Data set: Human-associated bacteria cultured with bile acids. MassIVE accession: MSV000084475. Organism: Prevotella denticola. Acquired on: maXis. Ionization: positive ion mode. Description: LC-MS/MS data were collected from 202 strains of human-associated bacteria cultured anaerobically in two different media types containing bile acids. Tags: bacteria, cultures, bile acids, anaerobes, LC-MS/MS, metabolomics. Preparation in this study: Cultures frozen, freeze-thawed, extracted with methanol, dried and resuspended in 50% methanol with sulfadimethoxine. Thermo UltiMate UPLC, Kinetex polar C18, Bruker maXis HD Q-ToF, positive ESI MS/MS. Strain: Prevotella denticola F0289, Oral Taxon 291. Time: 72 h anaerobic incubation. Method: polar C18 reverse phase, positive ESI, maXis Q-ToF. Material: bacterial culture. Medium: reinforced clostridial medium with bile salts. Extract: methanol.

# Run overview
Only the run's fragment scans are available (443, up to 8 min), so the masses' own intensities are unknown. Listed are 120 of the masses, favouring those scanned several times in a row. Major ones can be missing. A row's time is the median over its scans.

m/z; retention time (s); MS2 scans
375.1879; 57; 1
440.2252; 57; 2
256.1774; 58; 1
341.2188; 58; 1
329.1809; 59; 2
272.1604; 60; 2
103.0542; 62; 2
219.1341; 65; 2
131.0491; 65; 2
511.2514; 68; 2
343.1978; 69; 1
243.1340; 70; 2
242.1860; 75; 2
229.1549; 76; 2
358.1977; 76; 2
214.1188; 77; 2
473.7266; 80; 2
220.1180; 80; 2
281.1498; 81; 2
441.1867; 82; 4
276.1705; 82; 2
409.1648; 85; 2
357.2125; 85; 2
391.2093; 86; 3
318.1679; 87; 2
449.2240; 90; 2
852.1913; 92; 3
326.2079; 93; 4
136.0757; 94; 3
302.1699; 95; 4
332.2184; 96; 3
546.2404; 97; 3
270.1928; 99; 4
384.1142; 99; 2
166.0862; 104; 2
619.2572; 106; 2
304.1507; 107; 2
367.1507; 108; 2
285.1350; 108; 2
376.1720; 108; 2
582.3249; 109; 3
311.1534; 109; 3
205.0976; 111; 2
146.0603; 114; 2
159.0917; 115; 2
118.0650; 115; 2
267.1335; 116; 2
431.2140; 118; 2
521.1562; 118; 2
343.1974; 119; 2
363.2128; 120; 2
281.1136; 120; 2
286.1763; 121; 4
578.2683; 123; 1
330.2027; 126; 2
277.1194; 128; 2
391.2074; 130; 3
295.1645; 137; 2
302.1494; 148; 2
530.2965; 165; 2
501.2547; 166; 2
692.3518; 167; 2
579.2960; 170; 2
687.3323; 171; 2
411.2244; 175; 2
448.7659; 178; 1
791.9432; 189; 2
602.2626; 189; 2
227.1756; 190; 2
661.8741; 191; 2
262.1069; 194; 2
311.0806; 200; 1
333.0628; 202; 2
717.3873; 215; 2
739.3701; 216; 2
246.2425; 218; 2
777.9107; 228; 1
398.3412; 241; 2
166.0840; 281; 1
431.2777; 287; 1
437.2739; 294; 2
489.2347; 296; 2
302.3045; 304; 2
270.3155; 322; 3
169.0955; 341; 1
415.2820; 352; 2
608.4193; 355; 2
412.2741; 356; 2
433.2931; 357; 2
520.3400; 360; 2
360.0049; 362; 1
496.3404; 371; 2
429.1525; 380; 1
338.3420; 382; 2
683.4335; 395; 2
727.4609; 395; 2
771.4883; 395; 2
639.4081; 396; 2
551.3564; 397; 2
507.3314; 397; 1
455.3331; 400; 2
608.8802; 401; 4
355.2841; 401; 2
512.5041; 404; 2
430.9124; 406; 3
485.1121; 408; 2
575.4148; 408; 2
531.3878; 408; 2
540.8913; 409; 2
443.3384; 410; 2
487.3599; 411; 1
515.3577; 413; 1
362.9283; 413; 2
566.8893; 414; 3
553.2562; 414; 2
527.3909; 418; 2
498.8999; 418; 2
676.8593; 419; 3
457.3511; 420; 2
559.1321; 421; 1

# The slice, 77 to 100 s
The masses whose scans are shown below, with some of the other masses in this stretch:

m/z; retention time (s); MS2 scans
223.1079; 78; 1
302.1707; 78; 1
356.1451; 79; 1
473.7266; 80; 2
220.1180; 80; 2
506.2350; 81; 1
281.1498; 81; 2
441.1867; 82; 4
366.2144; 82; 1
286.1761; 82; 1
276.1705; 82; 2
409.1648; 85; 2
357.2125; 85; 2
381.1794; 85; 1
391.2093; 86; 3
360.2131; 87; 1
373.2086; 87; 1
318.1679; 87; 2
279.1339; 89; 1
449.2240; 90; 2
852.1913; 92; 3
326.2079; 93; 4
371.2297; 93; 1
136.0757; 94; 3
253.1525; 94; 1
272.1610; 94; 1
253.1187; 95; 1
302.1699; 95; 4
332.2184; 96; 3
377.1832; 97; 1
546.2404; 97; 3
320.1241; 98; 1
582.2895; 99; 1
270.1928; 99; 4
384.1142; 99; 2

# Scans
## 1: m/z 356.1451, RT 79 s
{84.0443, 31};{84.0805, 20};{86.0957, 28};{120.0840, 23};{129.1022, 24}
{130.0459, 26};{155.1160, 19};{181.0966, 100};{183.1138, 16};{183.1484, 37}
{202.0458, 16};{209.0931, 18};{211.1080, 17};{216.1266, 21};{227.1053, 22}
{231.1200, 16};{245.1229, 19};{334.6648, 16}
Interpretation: Ion formula probably C15H22N3O7+. Estimated probability 0.64.
Peak assignments: 84.0443 = C4H6NO+ | 84.0805 = C5H10N+ | 86.0957 = C5H12N+ | 129.1022 = C6H13N2O+ | 181.0966 = C9H13N2O2+ | 183.1138 = C9H15N2O2+ | 183.1484 = C10H19N2O+ | 202.0458 = C6H8N3O5+ | 209.0931 = C10H13N2O3+ | 211.1080 = C10H15N2O3+ | 216.1266 = C13H16N2O+• | 227.1053 = C13H13N3O+•

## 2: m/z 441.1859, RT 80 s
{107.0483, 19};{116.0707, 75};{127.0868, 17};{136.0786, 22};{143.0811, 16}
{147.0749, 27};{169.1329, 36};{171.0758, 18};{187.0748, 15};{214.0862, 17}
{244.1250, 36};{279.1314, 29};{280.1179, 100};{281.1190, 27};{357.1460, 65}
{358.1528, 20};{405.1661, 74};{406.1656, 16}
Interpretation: C20H29N2O9+; most likely C20H28N2O9 as [M+H]+. No structure assigned. Estimated probability 0.86. Class: Carboxylic acids and derivatives. A better scan would help confirm this.
Ranked candidates for C20H28N2O9 [M+H]+: O=C(CNC(Cc1ccc(O)cc1)C(=O)N1CCCC1C(=O)O)C(O)C(O)C(O)CO (in silico) (0.06) | O=C(O)C1CCCN1C(=O)C(Cc1ccc(O)cc1)NCC1(O)OC(CO)C(O)C1O (in silico) (0.05) | none of these (0.89)
Peak assignments: 107.0483 = C7H7O+ | 116.0707 = C5H10NO2+ | 127.0868 = C6H11N2O+ | 143.0811 = C6H11N2O2+ | 169.1329 = C9H17N2O+ | 171.0758 = C7H11N2O3+ | 187.0748 = C12H11O2+ | 214.0862 = C13H12NO2+ | 244.1250 = C19H16+• | 280.1179 = C14H18NO5+ | 357.1460 = C19H21N2O5+ | 358.1528 = C19H22N2O5+• | 405.1661 = C20H25N2O7+ (loss of 2 H2O)

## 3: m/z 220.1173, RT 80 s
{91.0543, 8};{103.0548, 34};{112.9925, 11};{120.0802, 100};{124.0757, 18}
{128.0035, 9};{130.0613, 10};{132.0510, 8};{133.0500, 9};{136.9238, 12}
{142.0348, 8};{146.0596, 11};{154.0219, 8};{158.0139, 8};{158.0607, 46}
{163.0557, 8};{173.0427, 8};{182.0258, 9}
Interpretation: The ion is C9H18NO5+. A better scan would help confirm this. Estimated probability 0.92.
Ranked candidates for C9H17NO5 [M+H]+: pantothenic acid, CC(C)(CO)C(O)C(=O)NCCC(=O)O (0.21) | none of these (0.79)
Peak assignments: 91.0543 = C7H7+ | 103.0548 = C8H7+ | 120.0802 = C8H10N+ | 124.0757 = C7H10NO+ | 133.0500 = C5H9O4+ (loss of C4H9NO)

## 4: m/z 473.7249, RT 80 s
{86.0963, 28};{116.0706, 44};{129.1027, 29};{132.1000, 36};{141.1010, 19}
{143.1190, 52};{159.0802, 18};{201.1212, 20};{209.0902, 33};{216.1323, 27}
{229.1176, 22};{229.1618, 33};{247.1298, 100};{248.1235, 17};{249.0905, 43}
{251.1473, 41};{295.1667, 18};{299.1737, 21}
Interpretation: Low-mass fragments fit 129.1027 C6H13N2O+, 116.0706 C5H10NO2+, 86.0963 C5H12N+. Often a marker: 86.0963 (leucine or isoleucine immonium); isomers are possible.

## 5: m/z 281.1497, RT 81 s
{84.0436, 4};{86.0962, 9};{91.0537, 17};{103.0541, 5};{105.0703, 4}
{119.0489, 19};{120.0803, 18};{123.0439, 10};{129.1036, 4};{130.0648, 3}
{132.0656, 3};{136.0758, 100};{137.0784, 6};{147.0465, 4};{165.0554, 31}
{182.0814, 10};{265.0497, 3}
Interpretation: C14H21N2O4+; most likely C14H20N2O4 as [M+H]+. No structure assigned. Estimated probability 0.94. Class: Carboxylic acids and derivatives.
Ranked candidates for C14H20N2O4 [M+H]+: Val-Tyr, CC(C)C(N)C(=O)NC(Cc1ccc(O)cc1)C(=O)O (0.13) | 2-(5-aminopentanoylamino)-3-(4-hydroxyphenyl)propanoic acid, NCCCCC(=O)NC(Cc1ccc(O)cc1)C(=O)O (0.09) | Tyrosyl-Valine, CC(C)C(NC(=O)C(N)Cc1ccc(O)cc1)C(=O)O (0.06) | none of these (0.72)
Peak assignments: 84.0436 = C4H6NO+ | 86.0962 = C5H12N+ | 91.0537 = C7H7+ | 103.0541 = C8H7+ | 105.0703 = C8H9+ | 119.0489 = C8H7O+ | 120.0803 = C8H10N+ | 123.0439 = C7H7O2+ | 136.0758 = C8H10NO+ | 165.0554 = C9H9O3+ | 182.0814 = C9H12NO3+ (loss of C5H9NO)

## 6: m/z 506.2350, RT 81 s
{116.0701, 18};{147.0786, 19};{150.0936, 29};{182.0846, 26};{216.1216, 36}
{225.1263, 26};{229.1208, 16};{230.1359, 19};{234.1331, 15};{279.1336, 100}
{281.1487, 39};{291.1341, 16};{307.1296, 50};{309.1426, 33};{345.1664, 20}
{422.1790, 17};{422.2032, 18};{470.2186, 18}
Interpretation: C21H36N3O11+; most likely C21H35N3O11 as [M+H]+. No structure assigned. Estimated probability 0.70.
Ranked candidates for C21H35N3O11 [M+H]+: CC(C)C(NCC(=O)C(O)C(O)C(O)CO)C(=O)NC(CCC(=O)O)C(=O)N1CCCC1C(=O)O (in silico) (0.13) | none of these (0.87)
Peak assignments: 116.0701 = C5H10NO2+ | 147.0786 = C8H9N3+• | 182.0846 = C12H10N2+• | 229.1208 = C13H15N3O+• | 234.1331 = C10H20NO5+ | 279.1336 = C14H19N2O4+ | 281.1487 = C14H21N2O4+ | 345.1664 = C15H25N2O7+ | 422.2032 = C18H32NO10+ (loss of C3H4N2O)

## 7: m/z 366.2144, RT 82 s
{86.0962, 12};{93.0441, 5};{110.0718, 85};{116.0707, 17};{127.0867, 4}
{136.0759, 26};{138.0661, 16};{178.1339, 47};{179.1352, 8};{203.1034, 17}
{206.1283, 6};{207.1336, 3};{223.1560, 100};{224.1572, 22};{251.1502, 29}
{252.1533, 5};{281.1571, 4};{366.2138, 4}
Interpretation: C17H28N5O4+; most likely C17H27N5O4 as [M+H]+. No structure assigned. Estimated probability 0.97. Class: Carboxylic acids and derivatives.
Ranked candidates for C17H27N5O4 [M+H]+: CC(C)CC(NC(=O)C(N)Cc1cnc[nH]1)C(=O)N1CCCC1C(=O)O (0.44) | CCC(C)C(NC(=O)C(N)Cc1cnc[nH]1)C(=O)N1CCCC1C(=O)O (0.16) | none of these (0.40)
Peak assignments: 86.0962 = C5H12N+ | 93.0441 = C5H5N2+ | 110.0718 = C5H8N3+ | 116.0707 = C5H10NO2+ | 136.0759 = C8H10NO+ | 138.0661 = C6H8N3O+ | 178.1339 = C10H16N3+ | 203.1034 = C8H15N2O4+ | 206.1283 = C11H16N3O+ | 223.1560 = C11H19N4O+ | 251.1502 = C12H19N4O2+ | 366.2138 = precursor

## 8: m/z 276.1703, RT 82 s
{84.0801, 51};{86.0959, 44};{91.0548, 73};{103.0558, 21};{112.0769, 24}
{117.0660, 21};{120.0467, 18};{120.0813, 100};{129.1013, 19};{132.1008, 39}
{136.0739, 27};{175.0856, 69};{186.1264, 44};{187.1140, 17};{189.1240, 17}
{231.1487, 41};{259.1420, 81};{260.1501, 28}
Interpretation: C15H22N3O2+; most likely C15H21N3O2 as [M+H]+. No structure assigned. Estimated probability 0.83.
Ranked candidates: 3-(4-aminobutyl)-6-benzylpiperazine-2,5-dione, NCCCCC1NC(=O)C(Cc2ccccc2)NC1=O as [M+H]+ (0.15) | Lysylphenylalanine, NCCCCC(N)C(=O)NC(Cc1ccccc1)C(=O)O as [M+H-H2O]+ (0.04) | none of these (0.81)
Peak assignments: 84.0801 = C5H10N+ | 86.0959 = C5H12N+ | 91.0548 = C7H7+ | 117.0660 = C4H9N2O2+ | 120.0813 = C8H10N+ | 129.1013 = C6H13N2O+ | 175.0856 = C10H11N2O+ | 231.1487 = C14H19N2O+ (loss of CH3NO)

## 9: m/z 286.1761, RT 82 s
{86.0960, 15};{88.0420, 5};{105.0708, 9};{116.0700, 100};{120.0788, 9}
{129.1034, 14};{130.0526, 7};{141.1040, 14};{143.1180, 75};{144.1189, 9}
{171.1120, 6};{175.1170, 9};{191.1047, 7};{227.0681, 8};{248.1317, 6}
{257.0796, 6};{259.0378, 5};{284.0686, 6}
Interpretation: C13H24N3O4+; most likely C13H23N3O4 as [M+H]+. No structure assigned. Estimated probability 0.90. Class: Carboxylic acids and derivatives.
Ranked candidates for C13H23N3O4 [M+H]+: Gly-Leu-Pro, CC(C)CC(NC(=O)CN)C(=O)N1CCCC1C(=O)O (0.14) | CC(C)CC(N)C(=O)NCC(=O)N1CCCC1C(=O)O (0.11) | Gly-Ile-Pro, CCC(C)C(NC(=O)CN)C(=O)N1CCCC1C(=O)O (0.10) | Ala-Val-Pro, CC(N)C(=O)NC(C(=O)N1CCCC1C(=O)O)C(C)C (0.09) | Ile-Gly-Pro, CCC(C)C(N)C(=O)NCC(=O)N1CCCC1C(=O)O (0.08) | none of these (0.48)
Peak assignments: 86.0960 = C5H12N+ | 105.0708 = C8H9+ | 116.0700 = C5H10NO2+ | 143.1180 = C7H15N2O+ | 171.1120 = C8H15N2O2+

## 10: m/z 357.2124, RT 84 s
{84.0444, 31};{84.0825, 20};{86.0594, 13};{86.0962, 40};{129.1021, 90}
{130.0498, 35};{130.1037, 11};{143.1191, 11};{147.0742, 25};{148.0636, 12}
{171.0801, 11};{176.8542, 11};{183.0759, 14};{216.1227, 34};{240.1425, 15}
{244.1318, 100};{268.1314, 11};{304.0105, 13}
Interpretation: C16H29N4O5+; most likely C16H28N4O5 as [M+H]+. No structure assigned. A better scan would help confirm this. Estimated probability 0.77.
Ranked candidates for C16H28N4O5 [M+H]+: Ile-Pro-Gln, CCC(C)C(N)C(=O)N1CCCC1C(=O)NC(CCC(N)=O)C(=O)O (0.28) | Leu-Pro-Gln, CC(C)CC(N)C(=O)N1CCCC1C(=O)NC(CCC(N)=O)C(=O)O (0.14) | none of these (0.58)
Peak assignments: 84.0444 = C4H6NO+ | 86.0594 = C4H8NO+ | 86.0962 = C5H12N+ | 129.1021 = C6H13N2O+ | 130.0498 = C5H8NO3+ | 148.0636 = C8H8N2O+• | 171.0801 = C12H11O+ | 183.0759 = C8H11N2O3+ | 216.1227 = C10H18NO4+

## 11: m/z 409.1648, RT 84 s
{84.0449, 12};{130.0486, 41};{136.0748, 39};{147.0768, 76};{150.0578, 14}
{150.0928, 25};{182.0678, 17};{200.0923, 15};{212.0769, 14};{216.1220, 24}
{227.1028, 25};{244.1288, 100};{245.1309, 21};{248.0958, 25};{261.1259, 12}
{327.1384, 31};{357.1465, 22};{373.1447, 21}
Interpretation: Precursor loses 2 H2O to 373.1447. Low-mass fragments fit 84.0449 C4H6NO+.

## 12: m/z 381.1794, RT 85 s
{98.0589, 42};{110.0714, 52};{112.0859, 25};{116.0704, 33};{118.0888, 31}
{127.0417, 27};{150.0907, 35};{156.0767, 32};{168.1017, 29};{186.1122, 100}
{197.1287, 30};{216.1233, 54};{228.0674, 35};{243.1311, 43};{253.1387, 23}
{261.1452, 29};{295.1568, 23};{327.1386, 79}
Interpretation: Low-mass fragments fit 116.0704 C5H10NO2+.

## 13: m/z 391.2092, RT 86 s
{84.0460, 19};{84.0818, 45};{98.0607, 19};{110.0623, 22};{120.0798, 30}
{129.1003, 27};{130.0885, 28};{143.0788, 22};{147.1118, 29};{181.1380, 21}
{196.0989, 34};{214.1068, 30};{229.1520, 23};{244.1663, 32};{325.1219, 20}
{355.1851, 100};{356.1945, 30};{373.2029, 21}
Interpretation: Ion formula probably C17H31N2O8+. A better scan would help confirm this. Estimated probability 0.73.
Peak assignments: 84.0818 = C5H10N+ | 98.0607 = C5H8NO+ | 120.0798 = C8H10N+ | 196.0989 = C13H12N2+• | 214.1068 = C10H16NO4+ | 355.1851 = C17H27N2O6+ (loss of 2 H2O) | 356.1945 = C17H28N2O6+•

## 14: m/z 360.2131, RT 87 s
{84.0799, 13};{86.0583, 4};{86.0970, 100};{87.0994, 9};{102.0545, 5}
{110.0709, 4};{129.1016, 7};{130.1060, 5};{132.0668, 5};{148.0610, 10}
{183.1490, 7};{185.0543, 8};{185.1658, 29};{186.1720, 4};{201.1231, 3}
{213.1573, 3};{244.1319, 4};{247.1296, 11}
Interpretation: C16H30N3O6+; most likely C16H29N3O6 as [M+H]+. No structure assigned. Estimated probability 0.91.
Ranked candidates for C16H29N3O6 [M+H]+: Leu-Val-Glu, CC(C)CC(N)C(=O)NC(C(=O)NC(CCC(=O)O)C(=O)O)C(C)C (0.18) | Ile-Val-Glu, CCC(C)C(N)C(=O)NC(C(=O)NC(CCC(=O)O)C(=O)O)C(C)C (0.09) | Val-Leu-Glu, CC(C)CC(NC(=O)C(N)C(C)C)C(=O)NC(CCC(=O)O)C(=O)O (0.04) | none of these (0.69)
Peak assignments: 84.0799 = C5H10N+ | 86.0970 = C5H12N+ | 102.0545 = C4H8NO2+ | 129.1016 = C6H13N2O+ | 148.0610 = C5H10NO4+ | 183.1490 = C10H19N2O+ | 185.1658 = C10H21N2O+ | 247.1296 = C10H19N2O5+

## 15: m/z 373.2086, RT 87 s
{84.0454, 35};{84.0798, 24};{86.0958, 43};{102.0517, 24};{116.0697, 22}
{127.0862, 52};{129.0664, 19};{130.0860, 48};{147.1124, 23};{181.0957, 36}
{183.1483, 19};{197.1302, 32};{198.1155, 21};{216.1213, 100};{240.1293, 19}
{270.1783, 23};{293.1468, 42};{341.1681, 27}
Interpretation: Low-mass fragments fit 147.1124 C6H15N2O2+, 116.0697 C5H10NO2+, 86.0958 C5H12N+, 84.0798 C5H10N+. Often a marker: 86.0958 (leucine or isoleucine immonium), 84.0798 (lysine or pipecolate immonium); isomers are possible.

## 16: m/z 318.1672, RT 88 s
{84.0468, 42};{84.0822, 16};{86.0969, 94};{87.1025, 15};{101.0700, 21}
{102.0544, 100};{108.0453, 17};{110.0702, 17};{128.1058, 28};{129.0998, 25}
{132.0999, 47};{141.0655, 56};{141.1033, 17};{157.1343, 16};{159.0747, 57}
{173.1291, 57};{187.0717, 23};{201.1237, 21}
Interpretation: C13H24N3O6+; most likely C13H23N3O6 as [M+H]+. No structure assigned. Estimated probability 0.92.
Peak assignments: 86.0969 = C5H12N+ | 101.0700 = C4H9N2O+ | 102.0544 = C4H8NO2+ | 108.0453 = C6H6NO+ | 141.0655 = C6H9N2O2+ | 157.1343 = C8H17N2O+ | 173.1291 = C8H17N2O2+ | 187.0717 = C7H11N2O4+ | 201.1237 = C9H17N2O3+

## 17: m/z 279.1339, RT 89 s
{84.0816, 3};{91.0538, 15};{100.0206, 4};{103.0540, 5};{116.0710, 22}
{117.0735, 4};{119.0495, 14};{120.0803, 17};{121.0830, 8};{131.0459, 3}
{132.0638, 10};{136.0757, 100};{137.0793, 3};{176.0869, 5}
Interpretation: [M+H]+ of C14H18N2O4; a weak lead is tyrosyl-proline, NC(Cc1ccc(O)cc1)C(=O)N1CCCC1C(=O)O or something close to it. Estimated probability 0.64. Class: Carboxylic acids and derivatives.
Peak assignments: 91.0538 = C7H7+ | 103.0540 = C8H7+ | 116.0710 = C5H10NO2+ | 119.0495 = C8H7O+ | 120.0803 = C8H10N+ | 136.0757 = C8H10NO+

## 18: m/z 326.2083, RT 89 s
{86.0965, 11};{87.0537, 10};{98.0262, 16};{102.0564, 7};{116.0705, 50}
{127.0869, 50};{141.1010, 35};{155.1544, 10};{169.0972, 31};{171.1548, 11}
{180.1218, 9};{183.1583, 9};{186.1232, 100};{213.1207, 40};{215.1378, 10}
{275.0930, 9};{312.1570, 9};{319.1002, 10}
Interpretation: C16H28N3O4+; most likely C16H27N3O4 as [M+H]+. No structure assigned. A better scan would help confirm this. Estimated probability 0.76.
Ranked candidates for C16H27N3O4 [M+H]+: Ile-Pro-Pro, CCC(C)C(N)C(=O)N1CCCC1C(=O)N1CCCC1C(=O)O (0.29) | Leu-Pro-Pro, CC(C)CC(N)C(=O)N1CCCC1C(=O)N1CCCC1C(=O)O (0.26) | none of these (0.45)
Peak assignments: 86.0965 = C5H12N+ | 116.0705 = C5H10NO2+ | 127.0869 = C6H11N2O+ | 155.1544 = C9H19N2+ | 169.0972 = C8H13N2O2+ | 186.1232 = C8H16N3O2+ | 215.1378 = C10H19N2O3+

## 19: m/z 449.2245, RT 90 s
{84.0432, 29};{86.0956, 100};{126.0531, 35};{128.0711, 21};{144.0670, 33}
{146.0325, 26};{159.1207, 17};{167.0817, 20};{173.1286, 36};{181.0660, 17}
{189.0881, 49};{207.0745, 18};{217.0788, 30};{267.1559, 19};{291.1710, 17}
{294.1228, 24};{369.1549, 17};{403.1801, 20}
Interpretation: Low-mass fragments fit 128.0711 C6H10NO2+, 86.0956 C5H12N+. Often a marker: 86.0956 (leucine or isoleucine immonium); isomers are possible.

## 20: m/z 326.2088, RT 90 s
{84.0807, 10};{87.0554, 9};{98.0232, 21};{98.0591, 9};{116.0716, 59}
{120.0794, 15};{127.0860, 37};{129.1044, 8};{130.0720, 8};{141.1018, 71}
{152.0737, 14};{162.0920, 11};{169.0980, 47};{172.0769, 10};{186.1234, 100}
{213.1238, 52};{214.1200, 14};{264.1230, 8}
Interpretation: C16H28N3O4+; most likely C16H27N3O4 as [M+H]+. No structure assigned. A better scan would help confirm this. Estimated probability 0.73.
Ranked candidates for C16H27N3O4 [M+H]+: Ile-Pro-Pro, CCC(C)C(N)C(=O)N1CCCC1C(=O)N1CCCC1C(=O)O (0.26) | Leu-Pro-Pro, CC(C)CC(N)C(=O)N1CCCC1C(=O)N1CCCC1C(=O)O (0.23) | none of these (0.51)
Peak assignments: 84.0807 = C5H10N+ | 87.0554 = C3H7N2O+ | 98.0232 = C4H4NO2+ | 98.0591 = C5H8NO+ | 127.0860 = C6H11N2O+ | 141.1018 = C7H13N2O+ | 162.0920 = C10H12NO+ | 169.0980 = C8H13N2O2+ | 186.1234 = C8H16N3O2+ | 213.1238 = C10H17N2O3+

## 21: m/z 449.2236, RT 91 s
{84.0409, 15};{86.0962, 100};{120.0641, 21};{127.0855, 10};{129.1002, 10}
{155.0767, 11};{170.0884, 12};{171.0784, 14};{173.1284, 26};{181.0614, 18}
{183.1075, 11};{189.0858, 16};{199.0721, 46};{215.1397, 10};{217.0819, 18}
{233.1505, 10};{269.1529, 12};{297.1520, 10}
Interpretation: Low-mass fragments fit 86.0962 C5H12N+. Often a marker: 86.0962 (leucine or isoleucine immonium); isomers are possible.

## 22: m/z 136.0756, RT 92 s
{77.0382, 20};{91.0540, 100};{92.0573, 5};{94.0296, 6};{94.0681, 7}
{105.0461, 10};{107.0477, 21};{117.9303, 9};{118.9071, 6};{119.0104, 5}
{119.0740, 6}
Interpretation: The ion is C8H10NO+. A better scan would help confirm this. Estimated probability 0.98.
Peak assignments: 77.0382 = C6H5+ (loss of C2H5NO) | 91.0540 = C7H7+ (loss of CH3NO) | 94.0296 = C5H4NO+ (loss of C3H6)

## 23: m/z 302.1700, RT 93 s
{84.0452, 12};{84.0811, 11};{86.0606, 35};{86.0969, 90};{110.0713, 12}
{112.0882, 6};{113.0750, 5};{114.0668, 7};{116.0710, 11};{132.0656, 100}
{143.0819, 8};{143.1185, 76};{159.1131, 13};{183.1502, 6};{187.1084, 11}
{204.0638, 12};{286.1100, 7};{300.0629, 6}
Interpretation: Ion formula probably C13H24N3O5+. Estimated probability 0.61. Class: Carboxylic acids and derivatives.
Ranked candidates for C13H23N3O5 [M+H]+: CC(C)CC(NC(=O)CN)C(=O)N1CC(O)CC1C(=O)O (0.19) | CCC(C)C(NC(=O)CN)C(=O)N1CC(O)CC1C(=O)O (in silico) (0.04) | CC(C)CC(N)C(=O)NCC(=O)N1CC(O)CC1C(=O)O (in silico) (0.03) | none of these (0.74)
Peak assignments: 84.0452 = C4H6NO+ | 84.0811 = C5H10N+ | 86.0606 = C4H8NO+ | 86.0969 = C5H12N+ | 110.0713 = C5H8N3+ | 114.0668 = C4H8N3O+ | 116.0710 = C5H10NO2+ | 132.0656 = C5H10NO3+ | 143.0819 = C6H11N2O2+ | 143.1185 = C7H15N2O+ | 159.1131 = C7H15N2O2+ | 183.1502 = C10H19N2O+ | 187.1084 = C8H15N2O3+

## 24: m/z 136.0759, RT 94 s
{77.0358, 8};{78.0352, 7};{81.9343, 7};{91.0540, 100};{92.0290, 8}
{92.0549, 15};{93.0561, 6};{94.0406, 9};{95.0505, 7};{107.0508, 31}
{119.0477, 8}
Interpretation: The ion is C8H10NO+. A better scan would help confirm this. Estimated probability 0.98.
Peak assignments: 91.0540 = C7H7+ (loss of CH3NO)

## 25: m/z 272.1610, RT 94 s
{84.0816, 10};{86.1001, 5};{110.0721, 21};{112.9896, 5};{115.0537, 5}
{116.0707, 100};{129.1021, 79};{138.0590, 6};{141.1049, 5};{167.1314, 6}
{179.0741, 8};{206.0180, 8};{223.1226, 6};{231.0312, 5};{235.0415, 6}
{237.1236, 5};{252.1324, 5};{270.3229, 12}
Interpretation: C12H22N3O4+; most likely C12H21N3O4 as [M+H]+. No structure assigned. Estimated probability 0.94. Class: Carboxylic acids and derivatives.
Ranked candidates for C12H21N3O4 [M+H]+: Gly-Val-Pro, CC(C)C(NC(=O)CN)C(=O)N1CCCC1C(=O)O (0.10) | Val-Gly-Pro, CC(C)C(N)C(=O)NCC(=O)N1CCCC1C(=O)O (0.06) | none of these (0.84)
Peak assignments: 84.0816 = C5H10N+ | 110.0721 = C5H8N3+ | 115.0537 = C9H7+ | 116.0707 = C5H10NO2+ | 129.1021 = C6H13N2O+ | 237.1236 = C12H17N2O3+ (loss of H2O + NH3)

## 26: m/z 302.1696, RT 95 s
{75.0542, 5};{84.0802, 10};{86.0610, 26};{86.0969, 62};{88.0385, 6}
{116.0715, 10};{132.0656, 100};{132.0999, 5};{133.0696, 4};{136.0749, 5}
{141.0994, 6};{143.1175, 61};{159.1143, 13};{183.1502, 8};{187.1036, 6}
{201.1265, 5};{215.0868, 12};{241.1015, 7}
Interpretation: C13H24N3O5+; most likely C13H23N3O5 as [M+H]+. No structure assigned. Estimated probability 0.92. Class: Carboxylic acids and derivatives.
Ranked candidates for C13H23N3O5 [M+H]+: CC(C)CC(NC(=O)CN)C(=O)N1CC(O)CC1C(=O)O (0.26) | CCC(C)C(NC(=O)CN)C(=O)N1CC(O)CC1C(=O)O (in silico) (0.06) | none of these (0.68)
Peak assignments: 84.0802 = C5H10N+ | 86.0610 = C4H8NO+ | 86.0969 = C5H12N+ | 88.0385 = C3H6NO2+ | 116.0715 = C5H10NO2+ | 132.0656 = C5H10NO3+ | 136.0749 = C8H10NO+ | 143.1175 = C7H15N2O+ | 183.1502 = C10H19N2O+

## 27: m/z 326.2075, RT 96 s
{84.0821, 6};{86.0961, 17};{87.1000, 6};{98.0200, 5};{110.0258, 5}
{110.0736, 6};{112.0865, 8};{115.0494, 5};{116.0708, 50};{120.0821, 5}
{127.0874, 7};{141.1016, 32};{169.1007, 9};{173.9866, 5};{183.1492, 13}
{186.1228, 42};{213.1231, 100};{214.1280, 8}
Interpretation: C16H28N3O4+; most likely C16H27N3O4 as [M+H]+. No structure assigned. Estimated probability 0.86.
Ranked candidates for C16H27N3O4 [M+H]+: Ile-Pro-Pro, CCC(C)C(N)C(=O)N1CCCC1C(=O)N1CCCC1C(=O)O (0.33) | Leu-Pro-Pro, CC(C)CC(N)C(=O)N1CCCC1C(=O)N1CCCC1C(=O)O (0.29) | none of these (0.38)
Peak assignments: 86.0961 = C5H12N+ | 112.0865 = C5H10N3+ | 115.0494 = C4H7N2O2+ | 116.0708 = C5H10NO2+ | 127.0874 = C6H11N2O+ | 141.1016 = C7H13N2O+ | 169.1007 = C13H13+ | 183.1492 = C10H19N2O+ | 186.1228 = C8H16N3O2+ | 213.1231 = C10H17N2O3+

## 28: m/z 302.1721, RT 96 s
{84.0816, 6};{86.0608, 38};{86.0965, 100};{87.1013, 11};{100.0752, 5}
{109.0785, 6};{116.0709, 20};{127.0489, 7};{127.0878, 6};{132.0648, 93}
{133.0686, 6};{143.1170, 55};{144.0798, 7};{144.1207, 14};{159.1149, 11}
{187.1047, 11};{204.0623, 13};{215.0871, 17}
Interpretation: Ion formula probably C13H24N3O5+. Estimated probability 0.59. Class: Carboxylic acids and derivatives.
Ranked candidates for C13H23N3O5 [M+H]+: CC(C)CC(NC(=O)CN)C(=O)N1CC(O)CC1C(=O)O (0.21) | CCC(C)C(NC(=O)CN)C(=O)N1CC(O)CC1C(=O)O (in silico) (0.03) | CC(C)CC(N)C(=O)NCC(=O)N1CC(O)CC1C(=O)O (in silico) (0.03) | none of these (0.73)
Peak assignments: 84.0816 = C5H10N+ | 86.0608 = C4H8NO+ | 86.0965 = C5H12N+ | 100.0752 = C5H10NO+ | 116.0709 = C5H10NO2+ | 132.0648 = C5H10NO3+ | 143.1170 = C7H15N2O+ | 144.0798 = C10H10N+ | 204.0623 = C6H10N3O5+ (loss of C7H14)

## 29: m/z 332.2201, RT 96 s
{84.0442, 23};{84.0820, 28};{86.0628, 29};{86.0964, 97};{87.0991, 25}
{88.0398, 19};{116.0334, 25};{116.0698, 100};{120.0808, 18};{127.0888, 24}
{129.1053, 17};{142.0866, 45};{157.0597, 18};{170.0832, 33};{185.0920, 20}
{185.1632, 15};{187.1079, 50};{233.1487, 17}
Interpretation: Ion formula probably C15H30N3O5+. A better scan would help confirm this. Estimated probability 0.78.
Ranked candidates for C15H29N3O5 [M+H]+: Marimastat, CNC(=O)C(NC(=O)C(CC(C)C)C(O)C(=O)NO)C(C)(C)C (0.34) | Leu-Ser-Leu, CC(C)CC(N)C(=O)NC(CO)C(=O)NC(CC(C)C)C(=O)O (0.03) | Ile-Ser-Ile, CCC(C)C(N)C(=O)NC(CO)C(=O)NC(C(=O)O)C(C)CC (0.03) | Ser-Ile-Ile, CCC(C)C(NC(=O)C(NC(=O)C(N)CO)C(C)CC)C(=O)O (0.03) | none of these (0.57)
Peak assignments: 84.0442 = C4H6NO+ | 86.0964 = C5H12N+ | 88.0398 = C3H6NO2+ | 116.0334 = C4H6NO3+ | 116.0698 = C5H10NO2+ | 120.0808 = C8H10N+ | 142.0866 = C7H12NO2+ | 170.0832 = C11H10N2+• | 185.0920 = C8H13N2O3+ | 187.1079 = C8H15N2O3+ | 233.1487 = C10H21N2O4+ (loss of C5H9NO)

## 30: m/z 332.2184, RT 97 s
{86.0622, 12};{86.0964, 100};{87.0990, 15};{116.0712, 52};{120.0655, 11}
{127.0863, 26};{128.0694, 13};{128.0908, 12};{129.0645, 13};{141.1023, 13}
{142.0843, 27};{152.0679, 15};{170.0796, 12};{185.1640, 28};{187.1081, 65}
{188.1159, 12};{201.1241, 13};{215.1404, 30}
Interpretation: Ion formula probably C15H30N3O5+. Estimated probability 0.86.
Ranked candidates for C15H29N3O5 [M+H]+: Marimastat, CNC(=O)C(NC(=O)C(CC(C)C)C(O)C(=O)NO)C(C)(C)C (0.19) | Leu-Thr-Val, CC(C)CC(N)C(=O)NC(C(=O)NC(C(=O)O)C(C)C)C(C)O (0.07) | Leu-Ser-Leu, CC(C)CC(N)C(=O)NC(CO)C(=O)NC(CC(C)C)C(=O)O (0.06) | Leu-Val-Thr, CC(C)CC(N)C(=O)NC(C(=O)NC(C(=O)O)C(C)O)C(C)C (0.05) | none of these (0.63)
Peak assignments: 86.0964 = C5H12N+ | 116.0712 = C5H10NO2+ | 120.0655 = C4H10NO3+ | 127.0863 = C6H11N2O+ | 141.1023 = C7H13N2O+ | 185.1640 = C10H21N2O+ | 187.1081 = C8H15N2O3+ | 201.1241 = C9H17N2O3+ | 215.1404 = C13H17N3+•

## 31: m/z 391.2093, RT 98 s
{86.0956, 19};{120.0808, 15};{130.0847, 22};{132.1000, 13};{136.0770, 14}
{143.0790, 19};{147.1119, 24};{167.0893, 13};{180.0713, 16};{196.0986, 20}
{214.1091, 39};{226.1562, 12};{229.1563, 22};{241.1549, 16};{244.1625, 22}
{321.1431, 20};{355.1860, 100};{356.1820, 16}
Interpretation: C17H31N2O8+; most likely C17H30N2O8 as [M+H]+. No structure assigned. A better scan would help confirm this. Estimated probability 0.72.
Peak assignments: 86.0956 = C5H12N+ | 120.0808 = C8H10N+ | 147.1119 = C6H15N2O2+ | 196.0986 = C13H12N2+• | 214.1091 = C13H14N2O+• | 241.1549 = C12H21N2O3+ | 321.1431 = C16H21N2O5+ | 355.1860 = C17H27N2O6+ (loss of 2 H2O)

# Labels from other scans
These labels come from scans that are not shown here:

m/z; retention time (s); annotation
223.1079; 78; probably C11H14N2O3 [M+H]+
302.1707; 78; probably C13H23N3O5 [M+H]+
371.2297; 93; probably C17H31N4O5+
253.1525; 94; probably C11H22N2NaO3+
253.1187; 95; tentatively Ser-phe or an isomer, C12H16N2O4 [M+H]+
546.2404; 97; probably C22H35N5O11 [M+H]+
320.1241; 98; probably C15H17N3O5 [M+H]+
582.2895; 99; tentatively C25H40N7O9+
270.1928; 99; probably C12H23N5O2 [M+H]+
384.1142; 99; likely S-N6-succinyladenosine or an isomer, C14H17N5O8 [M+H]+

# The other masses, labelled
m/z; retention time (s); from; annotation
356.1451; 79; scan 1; tentatively C15H22N3O7+
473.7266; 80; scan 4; not assigned
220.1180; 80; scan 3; probably C9H18NO5+
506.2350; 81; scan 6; probably C21H35N3O11 [M+H]+
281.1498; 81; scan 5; probably C14H20N2O4 [M+H]+
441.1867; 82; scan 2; probably C20H28N2O9 [M+H]+
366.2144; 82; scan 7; probably C17H27N5O4 [M+H]+
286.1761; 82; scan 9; probably C13H23N3O4 [M+H]+
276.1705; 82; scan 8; probably C15H21N3O2 [M+H]+
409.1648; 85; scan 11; not assigned
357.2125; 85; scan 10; probably C16H28N4O5 [M+H]+
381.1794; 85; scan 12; not assigned
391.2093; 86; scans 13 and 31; probably C17H30N2O8 [M+H]+
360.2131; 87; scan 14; probably C16H29N3O6 [M+H]+
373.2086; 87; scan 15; not assigned
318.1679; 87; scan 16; probably C13H23N3O6 [M+H]+
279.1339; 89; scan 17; tentatively tyrosyl-proline or an isomer, C14H18N2O4 [M+H]+
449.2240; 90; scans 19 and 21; not assigned
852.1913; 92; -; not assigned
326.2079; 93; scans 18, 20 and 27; probably C16H27N3O4 [M+H]+
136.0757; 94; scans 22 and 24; probably C8H10NO+
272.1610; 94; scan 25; probably C12H21N3O4 [M+H]+
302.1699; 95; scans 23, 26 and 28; probably C13H23N3O5 [M+H]+
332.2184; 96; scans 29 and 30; tentatively C15H30N3O5+
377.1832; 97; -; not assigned